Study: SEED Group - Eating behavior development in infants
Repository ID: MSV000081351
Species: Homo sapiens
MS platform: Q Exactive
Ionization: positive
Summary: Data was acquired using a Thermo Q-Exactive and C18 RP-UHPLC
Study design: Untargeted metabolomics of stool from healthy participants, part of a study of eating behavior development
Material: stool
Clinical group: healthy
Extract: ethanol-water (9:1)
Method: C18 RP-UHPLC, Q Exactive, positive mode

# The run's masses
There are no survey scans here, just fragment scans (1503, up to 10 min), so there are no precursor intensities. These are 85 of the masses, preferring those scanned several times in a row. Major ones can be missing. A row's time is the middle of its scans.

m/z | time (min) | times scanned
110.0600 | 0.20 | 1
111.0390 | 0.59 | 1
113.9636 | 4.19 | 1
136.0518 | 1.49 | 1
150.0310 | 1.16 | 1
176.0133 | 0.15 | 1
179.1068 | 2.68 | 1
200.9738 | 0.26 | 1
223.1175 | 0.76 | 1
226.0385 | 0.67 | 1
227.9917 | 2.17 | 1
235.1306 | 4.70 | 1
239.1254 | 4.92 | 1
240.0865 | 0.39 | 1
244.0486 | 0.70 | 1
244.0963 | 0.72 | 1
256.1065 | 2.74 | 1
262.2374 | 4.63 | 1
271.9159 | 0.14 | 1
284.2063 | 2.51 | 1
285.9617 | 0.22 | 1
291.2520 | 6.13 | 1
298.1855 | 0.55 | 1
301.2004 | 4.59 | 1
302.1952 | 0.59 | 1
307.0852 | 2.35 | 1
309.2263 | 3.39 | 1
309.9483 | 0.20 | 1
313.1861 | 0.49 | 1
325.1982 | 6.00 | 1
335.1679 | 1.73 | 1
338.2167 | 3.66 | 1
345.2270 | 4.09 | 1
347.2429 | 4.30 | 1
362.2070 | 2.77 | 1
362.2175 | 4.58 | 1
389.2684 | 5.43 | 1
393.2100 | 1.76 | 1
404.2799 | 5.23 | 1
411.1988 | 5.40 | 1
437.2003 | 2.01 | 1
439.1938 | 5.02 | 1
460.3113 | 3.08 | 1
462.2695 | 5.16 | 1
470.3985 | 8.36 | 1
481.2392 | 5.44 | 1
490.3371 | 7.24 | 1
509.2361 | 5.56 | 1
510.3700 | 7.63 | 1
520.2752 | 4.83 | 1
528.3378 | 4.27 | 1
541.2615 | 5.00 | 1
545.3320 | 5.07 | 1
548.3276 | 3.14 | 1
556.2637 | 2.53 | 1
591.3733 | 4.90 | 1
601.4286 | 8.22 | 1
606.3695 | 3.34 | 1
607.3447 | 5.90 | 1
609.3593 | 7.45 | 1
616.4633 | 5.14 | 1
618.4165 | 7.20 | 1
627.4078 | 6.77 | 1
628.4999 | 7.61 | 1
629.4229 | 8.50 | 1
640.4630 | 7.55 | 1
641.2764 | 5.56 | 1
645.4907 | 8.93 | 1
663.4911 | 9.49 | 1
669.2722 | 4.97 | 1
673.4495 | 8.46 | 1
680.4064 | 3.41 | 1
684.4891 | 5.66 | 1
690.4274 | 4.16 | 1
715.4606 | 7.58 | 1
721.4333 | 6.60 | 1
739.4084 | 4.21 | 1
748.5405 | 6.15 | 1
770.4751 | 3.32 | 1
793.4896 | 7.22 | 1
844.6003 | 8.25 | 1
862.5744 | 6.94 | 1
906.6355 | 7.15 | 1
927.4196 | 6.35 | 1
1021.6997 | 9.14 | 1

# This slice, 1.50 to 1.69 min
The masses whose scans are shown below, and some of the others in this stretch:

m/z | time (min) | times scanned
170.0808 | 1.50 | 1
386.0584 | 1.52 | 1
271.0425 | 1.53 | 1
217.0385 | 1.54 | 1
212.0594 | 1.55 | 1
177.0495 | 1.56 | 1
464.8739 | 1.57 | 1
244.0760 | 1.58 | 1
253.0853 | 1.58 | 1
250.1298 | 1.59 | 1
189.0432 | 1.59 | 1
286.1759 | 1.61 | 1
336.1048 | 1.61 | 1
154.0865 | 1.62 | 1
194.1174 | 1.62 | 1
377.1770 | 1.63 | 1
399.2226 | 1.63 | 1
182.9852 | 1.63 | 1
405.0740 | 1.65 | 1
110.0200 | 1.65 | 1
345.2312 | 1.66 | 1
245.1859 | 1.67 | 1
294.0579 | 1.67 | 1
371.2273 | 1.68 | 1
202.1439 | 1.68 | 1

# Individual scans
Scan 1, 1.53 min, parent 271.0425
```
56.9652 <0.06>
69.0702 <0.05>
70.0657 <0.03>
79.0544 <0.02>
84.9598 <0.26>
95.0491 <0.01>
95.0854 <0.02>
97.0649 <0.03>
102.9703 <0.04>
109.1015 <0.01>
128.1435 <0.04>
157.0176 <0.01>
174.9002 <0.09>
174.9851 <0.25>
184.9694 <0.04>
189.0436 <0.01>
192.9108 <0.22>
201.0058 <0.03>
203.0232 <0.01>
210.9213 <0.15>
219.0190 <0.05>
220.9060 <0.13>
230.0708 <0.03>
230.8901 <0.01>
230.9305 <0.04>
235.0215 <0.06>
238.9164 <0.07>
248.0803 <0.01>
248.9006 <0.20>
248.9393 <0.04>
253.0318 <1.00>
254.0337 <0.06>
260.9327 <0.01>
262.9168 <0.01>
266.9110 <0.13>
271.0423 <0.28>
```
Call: Likely formula C9H12O8 ([M+Na]+, ion C9H12NaO8+). Confidence 0.90.
Fragment ions: 271.0423 C9H12NaO8+ precursor; 253.0318 C9H10NaO7+ (loss of H2O); 69.0702 C5H9+

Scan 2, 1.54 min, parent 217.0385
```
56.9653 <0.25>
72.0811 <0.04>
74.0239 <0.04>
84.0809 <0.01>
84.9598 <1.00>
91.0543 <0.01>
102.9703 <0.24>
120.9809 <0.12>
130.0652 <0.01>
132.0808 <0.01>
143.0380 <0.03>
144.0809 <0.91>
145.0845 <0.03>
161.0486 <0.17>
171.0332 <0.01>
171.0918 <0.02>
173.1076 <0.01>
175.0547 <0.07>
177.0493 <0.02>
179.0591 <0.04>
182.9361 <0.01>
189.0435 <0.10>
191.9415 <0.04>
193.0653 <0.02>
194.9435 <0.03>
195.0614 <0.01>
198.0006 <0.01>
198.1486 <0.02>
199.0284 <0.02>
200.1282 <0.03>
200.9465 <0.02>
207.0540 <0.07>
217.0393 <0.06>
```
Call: Reads as calcium adduct ion (CaC7H13O5+). Confidence 0.66.

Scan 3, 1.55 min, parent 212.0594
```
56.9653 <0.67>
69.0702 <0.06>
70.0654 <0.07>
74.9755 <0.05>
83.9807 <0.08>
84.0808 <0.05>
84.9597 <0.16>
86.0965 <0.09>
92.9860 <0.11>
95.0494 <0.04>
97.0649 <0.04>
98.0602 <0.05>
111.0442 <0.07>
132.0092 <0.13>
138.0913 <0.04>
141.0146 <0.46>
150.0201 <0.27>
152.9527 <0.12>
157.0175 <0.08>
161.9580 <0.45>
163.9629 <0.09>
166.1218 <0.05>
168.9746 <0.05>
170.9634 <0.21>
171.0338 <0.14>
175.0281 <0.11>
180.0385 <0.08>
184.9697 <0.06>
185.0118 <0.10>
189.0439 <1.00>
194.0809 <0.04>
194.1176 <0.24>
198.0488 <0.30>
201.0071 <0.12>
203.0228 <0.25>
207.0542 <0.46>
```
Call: Low-mass fragments fit 98.0602 C5H8NO+, 86.0965 C5H12N+, 70.0654 C4H8N+, 69.0702 C5H9+. Formula: undetermined. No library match.

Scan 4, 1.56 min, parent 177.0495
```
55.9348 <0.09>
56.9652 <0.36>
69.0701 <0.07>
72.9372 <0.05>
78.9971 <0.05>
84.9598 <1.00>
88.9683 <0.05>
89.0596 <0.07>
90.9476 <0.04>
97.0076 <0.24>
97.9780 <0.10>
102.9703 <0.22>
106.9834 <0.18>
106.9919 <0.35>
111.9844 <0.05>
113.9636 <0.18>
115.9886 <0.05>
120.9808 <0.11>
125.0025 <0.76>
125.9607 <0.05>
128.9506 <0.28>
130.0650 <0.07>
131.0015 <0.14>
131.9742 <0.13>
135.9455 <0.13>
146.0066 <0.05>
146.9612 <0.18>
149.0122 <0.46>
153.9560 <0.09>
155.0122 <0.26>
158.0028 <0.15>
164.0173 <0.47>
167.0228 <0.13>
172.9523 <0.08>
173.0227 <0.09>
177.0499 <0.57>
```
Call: Low-mass fragments fit 130.0650 C9H8N+. Formula: undetermined. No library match.

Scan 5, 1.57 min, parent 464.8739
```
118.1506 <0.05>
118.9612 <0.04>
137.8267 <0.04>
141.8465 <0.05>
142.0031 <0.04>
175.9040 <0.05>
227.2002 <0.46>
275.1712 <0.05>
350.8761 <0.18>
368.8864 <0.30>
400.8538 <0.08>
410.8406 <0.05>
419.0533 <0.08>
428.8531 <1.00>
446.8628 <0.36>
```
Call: Reads as inorganic or metal-containing ion. Confidence 0.80.

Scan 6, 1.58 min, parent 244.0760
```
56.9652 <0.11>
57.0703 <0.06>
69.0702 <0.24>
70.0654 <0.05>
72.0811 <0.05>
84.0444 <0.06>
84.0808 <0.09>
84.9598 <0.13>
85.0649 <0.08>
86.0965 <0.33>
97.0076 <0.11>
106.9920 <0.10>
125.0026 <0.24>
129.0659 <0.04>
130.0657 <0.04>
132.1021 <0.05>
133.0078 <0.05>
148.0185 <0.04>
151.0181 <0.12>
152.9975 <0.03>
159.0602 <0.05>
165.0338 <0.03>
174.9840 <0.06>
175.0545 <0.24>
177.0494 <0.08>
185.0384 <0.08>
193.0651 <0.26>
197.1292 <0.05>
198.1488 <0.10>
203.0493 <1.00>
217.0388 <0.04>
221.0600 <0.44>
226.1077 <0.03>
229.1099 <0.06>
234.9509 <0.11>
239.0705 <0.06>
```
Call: Low-mass fragments fit 86.0965 C5H12N+, 85.0649 C5H9O+, 84.0808 C5H10N+, 84.0444 C4H6NO+, 70.0654 C4H8N+, 69.0702 C5H9+, 57.0703 C4H9+. Formula: undetermined. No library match.

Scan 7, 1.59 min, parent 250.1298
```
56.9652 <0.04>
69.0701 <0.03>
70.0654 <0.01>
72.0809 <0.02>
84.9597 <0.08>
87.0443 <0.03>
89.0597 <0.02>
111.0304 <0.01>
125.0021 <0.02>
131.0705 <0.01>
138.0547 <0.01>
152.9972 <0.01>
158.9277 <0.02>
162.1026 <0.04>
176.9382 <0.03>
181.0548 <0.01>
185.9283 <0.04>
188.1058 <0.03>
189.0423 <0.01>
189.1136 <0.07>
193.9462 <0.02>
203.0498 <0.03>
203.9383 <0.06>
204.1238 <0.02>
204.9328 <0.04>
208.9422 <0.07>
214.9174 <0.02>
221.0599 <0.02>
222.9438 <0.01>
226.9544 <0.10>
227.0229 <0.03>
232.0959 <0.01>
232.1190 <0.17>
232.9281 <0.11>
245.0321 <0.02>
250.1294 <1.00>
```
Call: Tentative composition C10H20NO6+. This ion alone may not settle the call.

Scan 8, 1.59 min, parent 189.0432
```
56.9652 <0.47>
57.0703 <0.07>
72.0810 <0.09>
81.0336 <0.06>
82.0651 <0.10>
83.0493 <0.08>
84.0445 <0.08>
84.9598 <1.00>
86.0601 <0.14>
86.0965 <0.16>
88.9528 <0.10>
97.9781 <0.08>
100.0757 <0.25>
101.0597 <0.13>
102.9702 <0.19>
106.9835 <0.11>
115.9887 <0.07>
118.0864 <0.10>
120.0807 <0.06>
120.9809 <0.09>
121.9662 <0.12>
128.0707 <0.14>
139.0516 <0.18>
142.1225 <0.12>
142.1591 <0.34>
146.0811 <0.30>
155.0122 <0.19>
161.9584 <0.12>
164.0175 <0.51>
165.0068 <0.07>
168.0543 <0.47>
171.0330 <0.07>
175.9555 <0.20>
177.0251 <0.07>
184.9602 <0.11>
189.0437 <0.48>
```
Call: Reads as calcium adduct ion (CaC6H13O4+). Confidence 0.57.

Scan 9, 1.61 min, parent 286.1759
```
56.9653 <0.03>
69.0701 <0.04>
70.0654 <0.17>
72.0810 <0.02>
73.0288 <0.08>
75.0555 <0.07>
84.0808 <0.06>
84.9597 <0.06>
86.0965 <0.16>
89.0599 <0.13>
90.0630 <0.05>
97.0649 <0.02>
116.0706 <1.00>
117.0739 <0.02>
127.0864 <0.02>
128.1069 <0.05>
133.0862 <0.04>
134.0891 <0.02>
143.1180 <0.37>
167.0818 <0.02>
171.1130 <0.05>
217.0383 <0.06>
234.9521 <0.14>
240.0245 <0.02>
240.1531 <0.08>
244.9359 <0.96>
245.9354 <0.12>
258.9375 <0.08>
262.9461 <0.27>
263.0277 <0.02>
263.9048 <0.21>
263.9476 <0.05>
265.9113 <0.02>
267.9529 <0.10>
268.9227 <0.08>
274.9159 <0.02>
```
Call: Likely formula C13H23N3O4 ([M+H]+, ion C13H24N3O4+). Confidence 0.81. Likely class: Carboxylic acids and derivatives.
Fragment ions: 171.1130 C8H15N2O2+; 143.1180 C7H15N2O+; 128.1069 C7H14NO+; 116.0706 C5H10NO2+; 89.0599 C4H9O2+; 86.0965 C5H12N+; 84.0808 C5H10N+; 75.0555 C2H7N2O+; 73.0288 C3H5O2+; 70.0654 C4H8N+; 69.0701 C5H9+
Candidates for C13H23N3O4 [M+H]+, with the chance of each: CC(C)CC(N)C(=O)NCC(=O)N1CCCC1C(=O)O 0.19; Gly-Leu-Pro, CC(C)CC(NC(=O)CN)C(=O)N1CCCC1C(=O)O 0.14; Gly-Ile-Pro, CCC(C)C(NC(=O)CN)C(=O)N1CCCC1C(=O)O 0.12; Ile-Gly-Pro, CCC(C)C(N)C(=O)NCC(=O)N1CCCC1C(=O)O 0.08; Ala-Val-Pro, CC(N)C(=O)NC(C(=O)N1CCCC1C(=O)O)C(C)C 0.06; none of these 0.41

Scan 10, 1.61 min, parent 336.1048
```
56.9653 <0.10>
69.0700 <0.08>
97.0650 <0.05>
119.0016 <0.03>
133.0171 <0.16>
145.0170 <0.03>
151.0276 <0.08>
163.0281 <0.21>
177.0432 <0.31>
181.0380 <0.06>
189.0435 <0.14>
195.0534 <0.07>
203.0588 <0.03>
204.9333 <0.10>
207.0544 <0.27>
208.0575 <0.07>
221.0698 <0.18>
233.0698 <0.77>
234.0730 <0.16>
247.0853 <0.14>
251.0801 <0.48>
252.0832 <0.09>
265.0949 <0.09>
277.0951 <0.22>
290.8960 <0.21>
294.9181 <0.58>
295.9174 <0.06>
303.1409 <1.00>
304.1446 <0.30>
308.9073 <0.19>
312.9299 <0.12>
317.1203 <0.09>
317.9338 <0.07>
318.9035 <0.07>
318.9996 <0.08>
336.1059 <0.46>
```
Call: Low-mass fragments fit 97.0650 C6H9O+, 69.0700 C5H9+. Formula: undetermined. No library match.

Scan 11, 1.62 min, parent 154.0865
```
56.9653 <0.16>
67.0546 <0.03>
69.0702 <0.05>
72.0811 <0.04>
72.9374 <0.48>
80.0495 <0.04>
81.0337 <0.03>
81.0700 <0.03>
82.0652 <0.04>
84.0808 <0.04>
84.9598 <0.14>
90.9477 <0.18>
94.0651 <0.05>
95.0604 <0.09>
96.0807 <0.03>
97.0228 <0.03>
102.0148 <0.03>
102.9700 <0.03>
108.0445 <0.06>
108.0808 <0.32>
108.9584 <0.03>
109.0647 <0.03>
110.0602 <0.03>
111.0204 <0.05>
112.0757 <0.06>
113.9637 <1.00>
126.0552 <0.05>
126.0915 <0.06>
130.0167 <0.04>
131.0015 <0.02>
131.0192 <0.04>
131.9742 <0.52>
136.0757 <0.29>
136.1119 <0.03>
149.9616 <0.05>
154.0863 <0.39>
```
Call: Composition C8H12NO2+; not identified further. A better scan would help confirm this. Much of the strong signal is not assigned to this ion.

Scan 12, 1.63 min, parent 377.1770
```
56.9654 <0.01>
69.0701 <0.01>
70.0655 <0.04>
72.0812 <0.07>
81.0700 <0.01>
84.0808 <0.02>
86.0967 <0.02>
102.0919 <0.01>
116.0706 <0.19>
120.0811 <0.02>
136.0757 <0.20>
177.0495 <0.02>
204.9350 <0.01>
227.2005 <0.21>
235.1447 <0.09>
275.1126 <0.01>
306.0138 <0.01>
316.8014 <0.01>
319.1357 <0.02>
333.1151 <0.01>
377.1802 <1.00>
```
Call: Low-mass fragments fit 136.0757 C8H10NO+, 120.0811 C8H10N+, 116.0706 C5H10NO2+, 102.0919 C5H12NO+, 86.0967 C5H12N+, 84.0808 C5H10N+, 81.0700 C6H9+, 72.0812 C4H10N+, 70.0655 C4H8N+, 69.0701 C5H9+. Formula: undetermined. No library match.

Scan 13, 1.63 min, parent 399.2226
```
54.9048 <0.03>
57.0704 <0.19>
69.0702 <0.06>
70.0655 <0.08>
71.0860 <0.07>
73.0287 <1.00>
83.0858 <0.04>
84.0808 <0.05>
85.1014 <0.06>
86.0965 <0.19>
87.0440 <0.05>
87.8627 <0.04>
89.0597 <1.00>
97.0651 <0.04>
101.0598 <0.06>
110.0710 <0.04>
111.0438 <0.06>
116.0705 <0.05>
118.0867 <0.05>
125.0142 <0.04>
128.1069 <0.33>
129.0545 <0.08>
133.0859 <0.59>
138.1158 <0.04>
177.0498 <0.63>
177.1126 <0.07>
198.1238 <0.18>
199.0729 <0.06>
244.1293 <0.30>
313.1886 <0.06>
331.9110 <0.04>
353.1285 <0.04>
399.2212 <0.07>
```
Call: Low-mass fragments fit 129.0545 C6H9O3+, 128.1069 C7H14NO+, 101.0598 C5H9O2+, 89.0597 C4H9O2+, 87.0440 C4H7O2+, 86.0965 C5H12N+, 85.1014 C6H13+, 84.0808 C5H10N+, 73.0287 C3H5O2+, 71.0860 C5H11+, 70.0655 C4H8N+, 69.0702 C5H9+, 57.0704 C4H9+. Formula: undetermined. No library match.

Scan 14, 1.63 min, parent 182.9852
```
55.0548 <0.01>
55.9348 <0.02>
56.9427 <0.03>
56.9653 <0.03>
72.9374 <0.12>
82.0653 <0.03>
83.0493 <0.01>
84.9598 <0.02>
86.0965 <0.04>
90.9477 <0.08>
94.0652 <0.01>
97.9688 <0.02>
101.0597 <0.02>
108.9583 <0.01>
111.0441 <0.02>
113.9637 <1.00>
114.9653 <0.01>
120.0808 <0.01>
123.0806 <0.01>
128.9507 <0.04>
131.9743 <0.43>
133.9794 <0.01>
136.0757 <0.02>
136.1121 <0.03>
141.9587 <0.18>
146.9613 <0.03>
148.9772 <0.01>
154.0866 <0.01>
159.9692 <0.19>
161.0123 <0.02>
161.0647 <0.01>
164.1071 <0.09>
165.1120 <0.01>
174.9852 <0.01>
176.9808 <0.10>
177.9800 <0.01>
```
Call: Reads as inorganic or metal-containing ion. Confidence 0.80.

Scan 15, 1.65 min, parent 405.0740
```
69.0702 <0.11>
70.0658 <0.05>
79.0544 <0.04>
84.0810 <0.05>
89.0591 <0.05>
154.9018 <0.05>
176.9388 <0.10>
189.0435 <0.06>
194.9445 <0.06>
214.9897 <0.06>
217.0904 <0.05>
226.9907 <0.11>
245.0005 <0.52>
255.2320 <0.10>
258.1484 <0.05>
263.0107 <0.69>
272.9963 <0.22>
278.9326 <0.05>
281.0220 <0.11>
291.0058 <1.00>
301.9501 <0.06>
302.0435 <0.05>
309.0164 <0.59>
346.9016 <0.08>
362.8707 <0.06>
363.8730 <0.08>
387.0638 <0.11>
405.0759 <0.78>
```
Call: Losses from the precursor: H2O to 387.0638. Low-mass fragments fit 84.0810 C5H10N+, 69.0702 C5H9+. Candidate ion formulas, none certain: C10H21N4O9S2+, score 0.19. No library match.

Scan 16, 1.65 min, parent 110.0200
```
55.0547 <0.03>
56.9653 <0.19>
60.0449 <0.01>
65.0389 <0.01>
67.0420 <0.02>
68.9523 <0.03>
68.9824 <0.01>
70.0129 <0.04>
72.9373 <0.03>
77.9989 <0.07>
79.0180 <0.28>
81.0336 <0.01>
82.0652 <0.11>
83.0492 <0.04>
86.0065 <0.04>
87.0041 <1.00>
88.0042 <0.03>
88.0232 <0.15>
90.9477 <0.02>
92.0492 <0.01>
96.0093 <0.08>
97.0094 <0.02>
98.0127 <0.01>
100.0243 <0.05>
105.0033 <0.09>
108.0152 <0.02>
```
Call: Reads as inorganic or metal-containing ion. Confidence 0.91.

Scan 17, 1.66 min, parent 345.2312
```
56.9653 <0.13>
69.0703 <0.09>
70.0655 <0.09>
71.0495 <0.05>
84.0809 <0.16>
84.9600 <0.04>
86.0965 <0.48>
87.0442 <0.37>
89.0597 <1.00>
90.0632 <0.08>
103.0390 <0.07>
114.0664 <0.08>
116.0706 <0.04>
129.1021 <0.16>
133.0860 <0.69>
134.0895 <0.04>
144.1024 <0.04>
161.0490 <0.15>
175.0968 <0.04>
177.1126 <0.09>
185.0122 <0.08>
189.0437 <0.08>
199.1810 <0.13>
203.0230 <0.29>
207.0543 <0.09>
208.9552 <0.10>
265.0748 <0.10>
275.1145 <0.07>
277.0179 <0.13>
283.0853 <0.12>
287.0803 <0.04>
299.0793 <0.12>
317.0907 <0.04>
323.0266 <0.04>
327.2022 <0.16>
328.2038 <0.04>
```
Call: Tentative composition C14H34NO8+. What was isolated is the M+1 isotope of that ion. Confidence 0.89.

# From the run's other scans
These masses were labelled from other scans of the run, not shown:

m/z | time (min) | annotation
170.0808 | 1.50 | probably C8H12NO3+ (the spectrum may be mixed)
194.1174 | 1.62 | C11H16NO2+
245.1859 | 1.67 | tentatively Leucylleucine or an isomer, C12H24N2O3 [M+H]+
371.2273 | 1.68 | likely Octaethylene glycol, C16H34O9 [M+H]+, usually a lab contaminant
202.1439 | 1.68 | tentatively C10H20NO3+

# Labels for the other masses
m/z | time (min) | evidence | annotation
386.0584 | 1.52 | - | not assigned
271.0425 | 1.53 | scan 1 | probably C9H12O8 [M+Na]+
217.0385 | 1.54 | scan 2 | probably a calcium adduct ion
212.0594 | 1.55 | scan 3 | not assigned
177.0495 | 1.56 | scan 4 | not assigned
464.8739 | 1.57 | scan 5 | probably an inorganic or metal-containing ion
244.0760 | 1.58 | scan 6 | not assigned
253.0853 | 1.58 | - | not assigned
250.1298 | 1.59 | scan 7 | tentatively C10H20NO6+
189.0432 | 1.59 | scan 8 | probably a calcium adduct ion
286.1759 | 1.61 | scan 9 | probably C13H23N3O4 [M+H]+
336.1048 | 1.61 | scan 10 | not assigned
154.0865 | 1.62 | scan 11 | probably C8H12NO2+ (the spectrum may be mixed)
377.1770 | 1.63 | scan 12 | not assigned
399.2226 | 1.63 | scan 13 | not assigned
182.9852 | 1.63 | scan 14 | probably an inorganic or metal-containing ion
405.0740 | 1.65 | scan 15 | not assigned
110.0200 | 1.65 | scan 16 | probably an inorganic or metal-containing ion
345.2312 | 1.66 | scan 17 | perhaps an isotope peak of C14H34NO8+
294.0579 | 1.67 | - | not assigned